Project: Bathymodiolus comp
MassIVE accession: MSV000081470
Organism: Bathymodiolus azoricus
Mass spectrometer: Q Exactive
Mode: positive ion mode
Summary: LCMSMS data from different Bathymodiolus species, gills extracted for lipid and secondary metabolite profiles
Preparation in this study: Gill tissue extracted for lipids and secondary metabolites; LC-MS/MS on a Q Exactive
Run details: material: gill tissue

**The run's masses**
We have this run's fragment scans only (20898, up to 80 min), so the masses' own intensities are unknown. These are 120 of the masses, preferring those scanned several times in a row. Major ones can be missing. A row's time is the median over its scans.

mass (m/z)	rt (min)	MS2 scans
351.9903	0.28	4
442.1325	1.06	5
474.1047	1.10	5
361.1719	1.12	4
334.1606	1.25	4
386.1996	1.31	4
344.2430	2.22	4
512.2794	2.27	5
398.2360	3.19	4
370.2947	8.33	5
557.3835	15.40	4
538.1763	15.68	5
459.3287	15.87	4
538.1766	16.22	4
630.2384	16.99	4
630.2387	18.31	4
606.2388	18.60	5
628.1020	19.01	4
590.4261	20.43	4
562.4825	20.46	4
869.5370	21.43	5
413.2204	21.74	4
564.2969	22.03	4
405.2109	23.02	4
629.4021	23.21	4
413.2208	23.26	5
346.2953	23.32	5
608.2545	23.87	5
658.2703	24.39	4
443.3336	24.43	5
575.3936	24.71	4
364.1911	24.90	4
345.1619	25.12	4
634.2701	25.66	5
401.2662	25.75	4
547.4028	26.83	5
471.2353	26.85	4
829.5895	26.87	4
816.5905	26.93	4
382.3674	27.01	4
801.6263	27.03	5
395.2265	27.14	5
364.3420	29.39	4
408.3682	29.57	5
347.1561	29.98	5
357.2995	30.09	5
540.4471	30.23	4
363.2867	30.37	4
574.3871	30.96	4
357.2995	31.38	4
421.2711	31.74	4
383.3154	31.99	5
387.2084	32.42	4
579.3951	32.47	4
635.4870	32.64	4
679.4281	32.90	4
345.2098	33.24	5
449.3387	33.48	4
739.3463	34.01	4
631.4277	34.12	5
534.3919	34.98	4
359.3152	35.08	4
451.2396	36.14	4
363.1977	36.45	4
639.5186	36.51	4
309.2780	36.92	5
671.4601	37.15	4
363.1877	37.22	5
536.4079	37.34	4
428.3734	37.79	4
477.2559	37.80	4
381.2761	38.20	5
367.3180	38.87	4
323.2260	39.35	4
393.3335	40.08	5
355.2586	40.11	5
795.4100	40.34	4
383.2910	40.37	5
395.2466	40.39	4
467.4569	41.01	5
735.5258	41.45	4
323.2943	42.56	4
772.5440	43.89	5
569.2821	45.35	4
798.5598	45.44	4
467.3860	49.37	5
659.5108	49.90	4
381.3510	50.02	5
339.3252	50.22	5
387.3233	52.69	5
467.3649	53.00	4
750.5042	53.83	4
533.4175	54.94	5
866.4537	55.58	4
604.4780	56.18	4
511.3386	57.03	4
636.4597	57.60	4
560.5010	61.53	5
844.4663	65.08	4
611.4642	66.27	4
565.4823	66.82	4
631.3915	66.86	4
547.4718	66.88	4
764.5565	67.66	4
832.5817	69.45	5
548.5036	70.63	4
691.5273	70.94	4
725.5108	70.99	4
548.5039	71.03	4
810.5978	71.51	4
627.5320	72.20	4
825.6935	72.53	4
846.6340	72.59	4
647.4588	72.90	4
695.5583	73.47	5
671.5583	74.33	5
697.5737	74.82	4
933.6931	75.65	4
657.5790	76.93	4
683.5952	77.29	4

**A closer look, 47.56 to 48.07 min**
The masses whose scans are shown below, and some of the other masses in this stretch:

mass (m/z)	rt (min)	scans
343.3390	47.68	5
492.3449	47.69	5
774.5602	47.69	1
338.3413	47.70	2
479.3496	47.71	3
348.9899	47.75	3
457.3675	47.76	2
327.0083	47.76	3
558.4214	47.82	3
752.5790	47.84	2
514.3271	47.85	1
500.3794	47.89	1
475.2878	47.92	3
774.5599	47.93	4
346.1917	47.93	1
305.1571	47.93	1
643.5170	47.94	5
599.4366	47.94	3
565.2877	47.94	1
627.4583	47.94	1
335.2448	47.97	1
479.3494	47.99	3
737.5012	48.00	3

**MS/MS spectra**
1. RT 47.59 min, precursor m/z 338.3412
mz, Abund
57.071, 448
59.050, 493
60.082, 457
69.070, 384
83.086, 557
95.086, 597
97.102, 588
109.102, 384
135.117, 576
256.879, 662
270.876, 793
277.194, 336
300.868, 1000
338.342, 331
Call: Ion formula C22H44NO+; adduct and structure open. May be an in-source fragment.
Peak assignments: 57.071: C4H9+; 59.050: C3H7O+; 60.082: C3H10N+; 69.070: C5H9+; 83.086: C6H11+; 95.086: C7H11+; 97.102: C7H13+; 109.102: C8H13+; 135.117: C10H15+; 338.342: precursor

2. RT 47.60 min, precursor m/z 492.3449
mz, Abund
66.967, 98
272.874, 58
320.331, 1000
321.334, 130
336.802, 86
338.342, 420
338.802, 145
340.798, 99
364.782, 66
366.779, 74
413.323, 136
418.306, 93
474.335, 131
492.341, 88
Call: Probably LPE O-20:2, C25H50NO6P, as [M+H]+.
Peak assignments: 320.331: C22H42N+ (loss of C3H9O6P); 338.342: C22H44NO+ (loss of C3H7O5P); 474.335: C25H49NO5P+ (loss of H2O); 492.341: precursor

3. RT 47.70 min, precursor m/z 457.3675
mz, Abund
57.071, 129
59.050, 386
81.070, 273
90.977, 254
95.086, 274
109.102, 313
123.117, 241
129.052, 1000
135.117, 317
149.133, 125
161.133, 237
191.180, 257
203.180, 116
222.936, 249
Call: C30H49O3+; most likely C30H48O3 as [M+H]+. No structure assigned.
Ranked candidates for C30H48O3 [M+H]+: Oleanolic acid, CC1(C)CCC2(C(=O)O)CCC3(C)C(=CCC4C5(C)CCC(O)C(C)(C)C5CCC43C)C2C1: 12%; Dulcioic acid, CC1C(C(=O)O)CCC2(C)CCC3(C)C(=CCC4C5(C)CCC(O)C(C)(C)C5CCC43C)C12: 6%; Oleanolic Acid (Caryophyllin), CC1(C)CC(C(=O)O)C2CCC3(C)C(=CCC4C5(C)CCC(O)C(C)(C)C5CCC43C)C2C1: 6%; Katonic acid, CC1(C(=O)O)CCC2(C)CCC3(C)C(=CCC4C5(C)CCC(O)C(C)(C)C5CCC43C)C2C1: 5%; Ursolic acid (Malol), CC1CC(C(=O)O)C2CCC3(C)C(=CCC4C5(C)CCC(O)C(C)(C)C5CCC43C)C2C1C: 5%; none of these: 66%
Peak assignments: 57.071: C4H9+; 59.050: C3H7O+; 81.070: C6H9+; 95.086: C7H11+; 109.102: C8H13+; 123.117: C9H15+; 135.117: C10H15+; 149.133: C11H17+; 161.133: C12H17+; 191.180: C14H23+; 203.180: C15H23+

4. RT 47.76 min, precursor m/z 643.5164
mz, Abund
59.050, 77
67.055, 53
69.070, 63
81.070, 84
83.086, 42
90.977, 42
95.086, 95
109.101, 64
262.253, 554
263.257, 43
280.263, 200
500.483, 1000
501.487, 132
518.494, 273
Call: Tentatively CCCCCCCCCC=CCCC=CC(O)C(COP(=O)(O)CCN)NC(=O)CCCCCCCCCCCCCCC or a related isomer (C36H71N2O5P, [M+H]+). Likely class: Sphingolipids.
Ranked candidates for C36H71N2O5P [M+H]+: CCCCCCCCCC=CCCC=CC(O)C(COP(=O)(O)CCN)NC(=O)CCCCCCCCCCCCCCC: 38%; none of these: 62%
Peak assignments: 59.050: C3H7O+; 67.055: C5H7+; 69.070: C5H9+; 81.070: C6H9+; 83.086: C6H11+; 95.086: C7H11+; 109.101: C8H13+; 262.253: C18H32N+; 280.263: C18H34NO+; 500.483: C34H62NO+; 518.494: C34H64NO2+ (loss of C2H8NO3P)

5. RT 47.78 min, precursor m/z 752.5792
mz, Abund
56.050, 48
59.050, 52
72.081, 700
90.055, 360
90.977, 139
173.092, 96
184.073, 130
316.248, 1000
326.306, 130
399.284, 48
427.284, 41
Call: By mass alone: 173.092 C7H13N2O3+, 90.055 C3H8NO2+, 72.081 C4H10N+, 59.050 C3H7O+.

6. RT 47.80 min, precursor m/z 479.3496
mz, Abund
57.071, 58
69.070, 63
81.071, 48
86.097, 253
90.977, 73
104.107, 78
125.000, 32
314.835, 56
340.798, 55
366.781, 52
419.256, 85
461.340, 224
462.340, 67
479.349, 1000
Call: Precursor loses H2O to 461.340. By mass alone: 104.107 C5H14NO+, 86.097 C5H12N+, 81.071 C6H9+, 69.070 C5H9+, 57.071 C4H9+. Often a marker: 104.107 (choline); isomers are possible.

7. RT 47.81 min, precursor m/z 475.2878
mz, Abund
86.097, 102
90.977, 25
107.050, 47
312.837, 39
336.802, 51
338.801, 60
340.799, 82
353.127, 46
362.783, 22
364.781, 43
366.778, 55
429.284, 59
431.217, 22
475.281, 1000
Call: Precursor loses CH2O2 to 429.284. By mass alone: 107.050 C7H7O+, 86.097 C5H12N+.

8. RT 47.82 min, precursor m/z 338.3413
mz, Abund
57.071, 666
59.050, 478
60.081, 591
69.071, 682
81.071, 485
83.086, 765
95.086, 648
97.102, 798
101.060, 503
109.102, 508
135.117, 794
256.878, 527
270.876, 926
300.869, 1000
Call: Ion formula C22H44NO+; adduct and structure open. May be an in-source fragment.
Peak assignments: 57.071: C4H9+; 59.050: C3H7O+; 60.081: C3H10N+; 69.071: C5H9+; 81.071: C6H9+; 83.086: C6H11+; 95.086: C7H11+; 97.102: C7H13+; 109.102: C8H13+; 135.117: C10H15+

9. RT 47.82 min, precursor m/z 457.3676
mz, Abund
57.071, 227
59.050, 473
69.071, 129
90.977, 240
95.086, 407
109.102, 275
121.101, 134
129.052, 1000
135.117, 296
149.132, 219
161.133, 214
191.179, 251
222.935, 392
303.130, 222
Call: C30H49O3+; most likely C30H48O3 as [M+H]+. No structure assigned. Likely class: Prenol lipids.
Ranked candidates for C30H48O3 [M+H]+: Oleanolic acid, CC1(C)CCC2(C(=O)O)CCC3(C)C(=CCC4C5(C)CCC(O)C(C)(C)C5CCC43C)C2C1: 12%; Dulcioic acid, CC1C(C(=O)O)CCC2(C)CCC3(C)C(=CCC4C5(C)CCC(O)C(C)(C)C5CCC43C)C12: 6%; Oleanolic Acid (Caryophyllin), CC1(C)CC(C(=O)O)C2CCC3(C)C(=CCC4C5(C)CCC(O)C(C)(C)C5CCC43C)C2C1: 6%; Katonic acid, CC1(C(=O)O)CCC2(C)CCC3(C)C(=CCC4C5(C)CCC(O)C(C)(C)C5CCC43C)C2C1: 5%; Ursolic acid (Malol), CC1CC(C(=O)O)C2CCC3(C)C(=CCC4C5(C)CCC(O)C(C)(C)C5CCC43C)C2C1C: 5%; none of these: 66%
Peak assignments: 57.071: C4H9+; 59.050: C3H7O+; 69.071: C5H9+; 95.086: C7H11+; 109.102: C8H13+; 121.101: C9H13+; 135.117: C10H15+; 149.132: C11H17+; 161.133: C12H17+; 191.179: C14H23+

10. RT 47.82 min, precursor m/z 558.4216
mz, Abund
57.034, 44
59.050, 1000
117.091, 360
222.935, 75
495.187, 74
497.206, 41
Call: [M+NH4]+ of C27H56O10; best candidate, uncertain: PPG (9), CC(O)COC(C)COC(C)COC(C)COC(C)COC(C)COC(C)COC(C)COC(C)CO. Likely class: Organooxygen compounds.
Ranked candidates for C27H56O10 [M+NH4]+: PPG (9), CC(O)COC(C)COC(C)COC(C)COC(C)COC(C)COC(C)COC(C)COC(C)CO: 57%; none of these: 43%
Peak assignments: 57.034: C3H5O+; 59.050: C3H7O+; 117.091: C6H13O2+

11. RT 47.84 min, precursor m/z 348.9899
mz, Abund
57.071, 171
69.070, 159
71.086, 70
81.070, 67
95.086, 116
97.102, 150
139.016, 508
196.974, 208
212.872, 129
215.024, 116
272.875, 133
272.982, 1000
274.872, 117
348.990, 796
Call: [M+Na]+ of C9H18Cl3O4P; probably Tris(1-chloro-2-propyl)phosphate, CC(CCl)OP(=O)(OC(C)CCl)OC(C)CCl or a near isomer. Likely class: Organic phosphoric acids and derivatives.
Ranked candidates for C9H18Cl3O4P [M+Na]+: Tris(1-chloro-2-propyl)phosphate, CC(CCl)OP(=O)(OC(C)CCl)OC(C)CCl: 29%; Tris(3-chloropropyl) phosphate, O=P(OCCCCl)(OCCCCl)OCCCCl: 5%; bis(1-chloropropan-2-yl) 2-chloropropyl phosphate, CC(Cl)COP(=O)(OC(C)CCl)OC(C)CCl: 4%; Tris(2-chloropropyl) phosphate, CC(Cl)COP(=O)(OCC(C)Cl)OCC(C)Cl: 3%; none of these: 59%
Peak assignments: 57.071: C4H9+; 69.070: C5H9+; 71.086: C5H11+; 81.070: C6H9+; 95.086: C7H11+; 97.102: C7H13+; 348.990: precursor

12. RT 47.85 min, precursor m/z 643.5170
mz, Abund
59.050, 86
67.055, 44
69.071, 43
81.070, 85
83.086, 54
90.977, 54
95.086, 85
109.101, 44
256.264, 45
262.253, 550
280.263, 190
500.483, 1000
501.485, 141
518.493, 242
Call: Tentatively CCCCCCCCCC=CCCC=CC(O)C(COP(=O)(O)CCN)NC(=O)CCCCCCCCCCCCCCC or a related isomer (C36H71N2O5P, [M+H]+). Likely class: Sphingolipids.
Ranked candidates for C36H71N2O5P [M+H]+: CCCCCCCCCC=CCCC=CC(O)C(COP(=O)(O)CCN)NC(=O)CCCCCCCCCCCCCCC: 38%; none of these: 62%
Peak assignments: 59.050: C3H7O+; 67.055: C5H7+; 69.071: C5H9+; 81.070: C6H9+; 83.086: C6H11+; 95.086: C7H11+; 109.101: C8H13+; 256.264: C16H34NO+; 262.253: C18H32N+; 280.263: C18H34NO+; 500.483: C34H62NO+; 518.493: C34H64NO2+ (loss of C2H8NO3P)

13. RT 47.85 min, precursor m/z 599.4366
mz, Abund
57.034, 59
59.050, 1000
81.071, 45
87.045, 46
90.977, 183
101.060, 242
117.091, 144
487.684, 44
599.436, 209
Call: Tentatively CC(O)COC(C)COC(C)COC(C)COC(C)COCC(C)OCC(C)OCC(C)OCC(C)OCC(C)O or a related isomer (C30H62O11, [M+H]+). Likely class: Organooxygen compounds.
Peak assignments: 57.034: C3H5O+; 59.050: C3H7O+; 81.071: C6H9+; 87.045: C4H7O2+; 101.060: C5H9O2+; 117.091: C6H13O2+; 599.436: precursor

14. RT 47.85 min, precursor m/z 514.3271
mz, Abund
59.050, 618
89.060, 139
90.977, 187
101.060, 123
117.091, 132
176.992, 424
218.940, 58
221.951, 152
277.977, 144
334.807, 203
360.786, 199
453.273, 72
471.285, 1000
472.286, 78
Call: Tentatively the lipid LPE O-20:2 (C25H50NO6P, [M+Na]+).
Peak assignments: 59.050: C3H7O+; 101.060: C5H9O2+; 117.091: C6H13O2+; 176.992: C3H7NaO5P+; 471.285: C23H45NaO6P+ (loss of C2H5N)

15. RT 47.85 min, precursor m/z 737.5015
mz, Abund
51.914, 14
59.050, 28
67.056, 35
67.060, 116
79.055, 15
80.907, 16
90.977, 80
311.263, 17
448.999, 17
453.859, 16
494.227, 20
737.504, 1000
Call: Ion formula probably C36H74NaO13+. This ion alone may not settle the call.

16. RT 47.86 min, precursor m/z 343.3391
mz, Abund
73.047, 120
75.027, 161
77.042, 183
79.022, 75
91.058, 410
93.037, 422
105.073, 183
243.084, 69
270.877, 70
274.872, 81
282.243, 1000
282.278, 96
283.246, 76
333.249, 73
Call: Unknown.

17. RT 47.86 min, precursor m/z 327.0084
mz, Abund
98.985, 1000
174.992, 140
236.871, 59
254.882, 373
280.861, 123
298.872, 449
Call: Ion formula probably C9H19Cl3O4P+.

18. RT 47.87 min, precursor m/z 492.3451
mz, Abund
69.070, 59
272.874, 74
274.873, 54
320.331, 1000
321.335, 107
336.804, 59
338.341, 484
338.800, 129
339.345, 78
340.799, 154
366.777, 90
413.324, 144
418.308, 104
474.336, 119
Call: Probably LPE O-20:2, C25H50NO6P, as [M+H]+.
Peak assignments: 69.070: C5H9+; 320.331: C22H42N+ (loss of C3H9O6P); 338.341: C22H44NO+ (loss of C3H7O5P); 418.308: C22H45NO4P+ (loss of C3H6O2); 474.336: C25H49NO5P+ (loss of H2O)

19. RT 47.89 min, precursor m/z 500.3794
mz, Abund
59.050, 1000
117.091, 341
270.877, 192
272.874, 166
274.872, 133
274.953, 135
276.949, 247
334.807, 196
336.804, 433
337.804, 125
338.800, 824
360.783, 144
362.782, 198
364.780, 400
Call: Ion formula C24H54NO9+; adduct and structure open. This ion alone may not settle the call. Some main peaks are unassigned, so the spectrum may be mixed.

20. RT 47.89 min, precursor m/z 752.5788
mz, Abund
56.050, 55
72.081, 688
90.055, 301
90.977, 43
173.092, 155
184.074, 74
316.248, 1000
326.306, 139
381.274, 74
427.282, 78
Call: By mass alone: 90.055 C3H8NO2+, 72.081 C4H10N+, 56.050 C3H6N+.

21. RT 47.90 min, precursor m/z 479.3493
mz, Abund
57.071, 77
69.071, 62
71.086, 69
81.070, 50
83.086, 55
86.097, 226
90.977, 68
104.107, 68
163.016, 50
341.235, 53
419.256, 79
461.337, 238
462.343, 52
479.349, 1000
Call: By mass alone: 104.107 C5H14NO+, 86.097 C5H12N+, 83.086 C6H11+, 81.070 C6H9+, 71.086 C5H11+, 69.071 C5H9+, 57.071 C4H9+. Often a marker: 104.107 (choline); isomers are possible.

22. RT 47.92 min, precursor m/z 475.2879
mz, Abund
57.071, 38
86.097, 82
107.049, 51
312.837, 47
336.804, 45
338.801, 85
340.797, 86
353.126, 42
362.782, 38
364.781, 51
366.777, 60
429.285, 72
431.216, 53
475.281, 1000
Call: By mass alone: 107.049 C7H7O+, 86.097 C5H12N+, 57.071 C4H9+. Often a marker: 86.097 (leucine or isoleucine immonium); isomers are possible.

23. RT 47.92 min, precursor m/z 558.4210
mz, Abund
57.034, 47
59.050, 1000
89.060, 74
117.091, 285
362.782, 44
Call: [M+NH4]+ of C27H56O10; best candidate, uncertain: PPG (9), CC(O)COC(C)COC(C)COC(C)COC(C)COC(C)COC(C)COC(C)COC(C)CO.
Ranked candidates for C27H56O10 [M+NH4]+: PPG (9), CC(O)COC(C)COC(C)COC(C)COC(C)COC(C)COC(C)COC(C)COC(C)CO: 57%; none of these: 43%
Peak assignments: 57.034: C3H5O+; 59.050: C3H7O+; 89.060: C4H9O2+; 117.091: C6H13O2+

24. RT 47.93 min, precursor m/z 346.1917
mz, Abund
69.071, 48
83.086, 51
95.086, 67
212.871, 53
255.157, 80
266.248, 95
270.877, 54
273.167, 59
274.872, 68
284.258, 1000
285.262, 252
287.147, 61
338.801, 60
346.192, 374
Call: By mass alone: 95.086 C7H11+, 83.086 C6H11+.

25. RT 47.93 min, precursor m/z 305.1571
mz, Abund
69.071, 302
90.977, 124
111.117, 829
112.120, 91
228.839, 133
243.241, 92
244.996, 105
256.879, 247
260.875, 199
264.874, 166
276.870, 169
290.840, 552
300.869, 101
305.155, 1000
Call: By mass alone: 111.117 C8H15+, 69.071 C5H9+.

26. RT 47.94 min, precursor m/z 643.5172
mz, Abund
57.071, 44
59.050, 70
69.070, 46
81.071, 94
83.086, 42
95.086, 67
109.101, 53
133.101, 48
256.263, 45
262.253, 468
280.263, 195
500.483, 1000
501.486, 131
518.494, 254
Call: Tentatively CCCCCCCCCC=CCCC=CC(O)C(COP(=O)(O)CCN)NC(=O)CCCCCCCCCCCCCCC or a related isomer (C36H71N2O5P, [M+H]+). Likely class: Sphingolipids.
Ranked candidates for C36H71N2O5P [M+H]+: CCCCCCCCCC=CCCC=CC(O)C(COP(=O)(O)CCN)NC(=O)CCCCCCCCCCCCCCC: 38%; none of these: 62%
Peak assignments: 57.071: C4H9+; 59.050: C3H7O+; 69.070: C5H9+; 81.071: C6H9+; 83.086: C6H11+; 95.086: C7H11+; 109.101: C8H13+; 133.101: C10H13+; 256.263: C16H34NO+; 262.253: C18H32N+; 280.263: C18H34NO+; 500.483: C34H62NO+; 518.494: C34H64NO2+ (loss of C2H8NO3P)

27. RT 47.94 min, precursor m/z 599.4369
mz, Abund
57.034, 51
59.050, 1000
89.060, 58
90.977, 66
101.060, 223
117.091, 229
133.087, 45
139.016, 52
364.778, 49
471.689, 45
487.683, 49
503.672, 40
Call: Tentatively CC(O)COC(C)COC(C)COC(C)COC(C)COCC(C)OCC(C)OCC(C)OCC(C)OCC(C)O or a related isomer (C30H62O11, [M+H]+). Likely class: Organooxygen compounds.
Peak assignments: 57.034: C3H5O+; 59.050: C3H7O+; 89.060: C4H9O2+; 101.060: C5H9O2+; 117.091: C6H13O2+; 133.087: C6H13O3+

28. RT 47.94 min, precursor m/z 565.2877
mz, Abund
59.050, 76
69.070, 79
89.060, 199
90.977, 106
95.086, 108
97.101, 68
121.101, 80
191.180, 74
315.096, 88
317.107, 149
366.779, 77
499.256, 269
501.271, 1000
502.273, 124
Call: By mass alone: 121.101 C9H13+, 97.101 C7H13+, 95.086 C7H11+, 89.060 C4H9O2+, 69.070 C5H9+. Often a marker: 89.060 (polyethylene glycol unit); isomers are possible.

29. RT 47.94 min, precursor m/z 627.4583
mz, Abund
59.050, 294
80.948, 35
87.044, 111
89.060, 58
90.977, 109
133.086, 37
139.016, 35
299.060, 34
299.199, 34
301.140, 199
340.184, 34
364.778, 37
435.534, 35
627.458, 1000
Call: By mass alone: 89.060 C4H9O2+, 87.044 C4H7O2+, 59.050 C3H7O+. Often a marker: 89.060 (polyethylene glycol unit); isomers are possible.

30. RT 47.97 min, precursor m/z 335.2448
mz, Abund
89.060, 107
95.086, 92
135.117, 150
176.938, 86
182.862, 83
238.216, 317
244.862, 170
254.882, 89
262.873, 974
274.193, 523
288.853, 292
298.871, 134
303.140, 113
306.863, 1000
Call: By mass alone: 135.117 C10H15+, 95.086 C7H11+, 89.060 C4H9O2+.

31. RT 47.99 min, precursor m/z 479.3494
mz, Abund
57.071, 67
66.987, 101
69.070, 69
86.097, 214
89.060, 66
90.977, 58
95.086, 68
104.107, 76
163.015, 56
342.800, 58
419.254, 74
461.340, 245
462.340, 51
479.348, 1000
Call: Precursor loses H2O to 461.340. By mass alone: 104.107 C5H14NO+, 95.086 C7H11+, 89.060 C4H9O2+, 86.097 C5H12N+, 69.070 C5H9+, 57.071 C4H9+. Often a marker: 104.107 (choline), 89.060 (polyethylene glycol unit); isomers are possible.

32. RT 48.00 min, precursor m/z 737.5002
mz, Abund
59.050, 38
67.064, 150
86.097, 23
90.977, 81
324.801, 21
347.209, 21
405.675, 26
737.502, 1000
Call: By mass alone: 86.097 C5H12N+, 59.050 C3H7O+. Often a marker: 86.097 (leucine or isoleucine immonium); isomers are possible.

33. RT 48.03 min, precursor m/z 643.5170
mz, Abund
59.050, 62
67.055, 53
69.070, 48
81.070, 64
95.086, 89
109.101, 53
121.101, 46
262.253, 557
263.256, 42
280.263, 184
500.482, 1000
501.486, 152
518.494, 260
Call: Tentatively CCCCCCCCCC=CCCC=CC(O)C(COP(=O)(O)CCN)NC(=O)CCCCCCCCCCCCCCC or a related isomer (C36H71N2O5P, [M+H]+). Likely class: Sphingolipids.
Ranked candidates for C36H71N2O5P [M+H]+: CCCCCCCCCC=CCCC=CC(O)C(COP(=O)(O)CCN)NC(=O)CCCCCCCCCCCCCCC: 38%; none of these: 62%
Peak assignments: 59.050: C3H7O+; 67.055: C5H7+; 69.070: C5H9+; 81.070: C6H9+; 95.086: C7H11+; 109.101: C8H13+; 121.101: C9H13+; 262.253: C18H32N+; 500.482: C34H62NO+; 518.494: C34H64NO2+ (loss of C2H8NO3P)

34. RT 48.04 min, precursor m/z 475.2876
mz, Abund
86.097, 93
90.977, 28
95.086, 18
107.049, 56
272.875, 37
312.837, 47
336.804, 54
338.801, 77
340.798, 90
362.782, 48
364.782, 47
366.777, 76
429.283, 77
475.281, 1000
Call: Precursor loses CH2O2 to 429.283. By mass alone: 107.049 C7H7O+, 95.086 C7H11+, 86.097 C5H12N+. Often a marker: 86.097 (leucine or isoleucine immonium); isomers are possible.

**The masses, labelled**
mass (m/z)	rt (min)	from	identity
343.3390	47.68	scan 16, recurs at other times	unknown (perhaps background, or a peak's tail)
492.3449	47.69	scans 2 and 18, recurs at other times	likely LPE O-20:2, C25H50NO6P [M+H]+ (perhaps background, or a peak's tail)
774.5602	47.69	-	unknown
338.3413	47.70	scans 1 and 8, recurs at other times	C22H44NO+ (perhaps background, or a peak's tail)
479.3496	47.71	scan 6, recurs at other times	unknown (perhaps background, or a peak's tail)
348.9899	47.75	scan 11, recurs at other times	likely Tris(1-chloro-2-propyl)phosphate or an isomer, C9H18Cl3O4P [M+Na]+, usually a lab contaminant (perhaps background, or a peak's tail)
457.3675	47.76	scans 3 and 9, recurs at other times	probably C30H48O3 [M+H]+ (perhaps background, or a peak's tail)
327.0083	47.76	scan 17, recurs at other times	tentatively C9H19Cl3O4P+ (perhaps background, or a peak's tail)
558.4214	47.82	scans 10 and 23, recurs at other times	tentatively PPG (9), C27H56O10 [M+NH4]+, usually a lab contaminant (perhaps background, or a peak's tail)
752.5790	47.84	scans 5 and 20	unknown
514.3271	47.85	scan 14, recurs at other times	tentatively LPE O-20:2, C25H50NO6P [M+Na]+ (perhaps background, or a peak's tail)
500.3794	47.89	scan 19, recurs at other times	probably C24H54NO9+ (the spectrum may be mixed) (perhaps background, or a peak's tail)
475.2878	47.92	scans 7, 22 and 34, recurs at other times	unknown (perhaps background, or a peak's tail)
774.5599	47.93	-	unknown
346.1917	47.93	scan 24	unknown
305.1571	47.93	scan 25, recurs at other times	unknown (perhaps background, or a peak's tail)
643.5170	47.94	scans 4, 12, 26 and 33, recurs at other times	tentatively CCCCCCCCCC=CCCC=CC(O)C(COP(=O)(O)CCN)NC(=O)CCCCCCCCCCCCCCC or an isomer, C36H71N2O5P [M+H]+ (perhaps background, or a peak's tail)
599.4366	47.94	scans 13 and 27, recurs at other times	tentatively CC(O)COC(C)COC(C)COC(C)COC(C)COCC(C)OCC(C)OCC(C)OCC(C)OCC(C)O or an isomer, C30H62O11 [M+H]+, usually a lab contaminant (perhaps background, or a peak's tail)
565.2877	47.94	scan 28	unknown
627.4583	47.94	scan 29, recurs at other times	unknown (perhaps background, or a peak's tail)
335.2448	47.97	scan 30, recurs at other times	unknown (perhaps background, or a peak's tail)
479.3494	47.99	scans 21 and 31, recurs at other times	unknown (perhaps background, or a peak's tail)
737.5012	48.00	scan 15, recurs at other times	tentatively C36H74NaO13+ (perhaps background, or a peak's tail)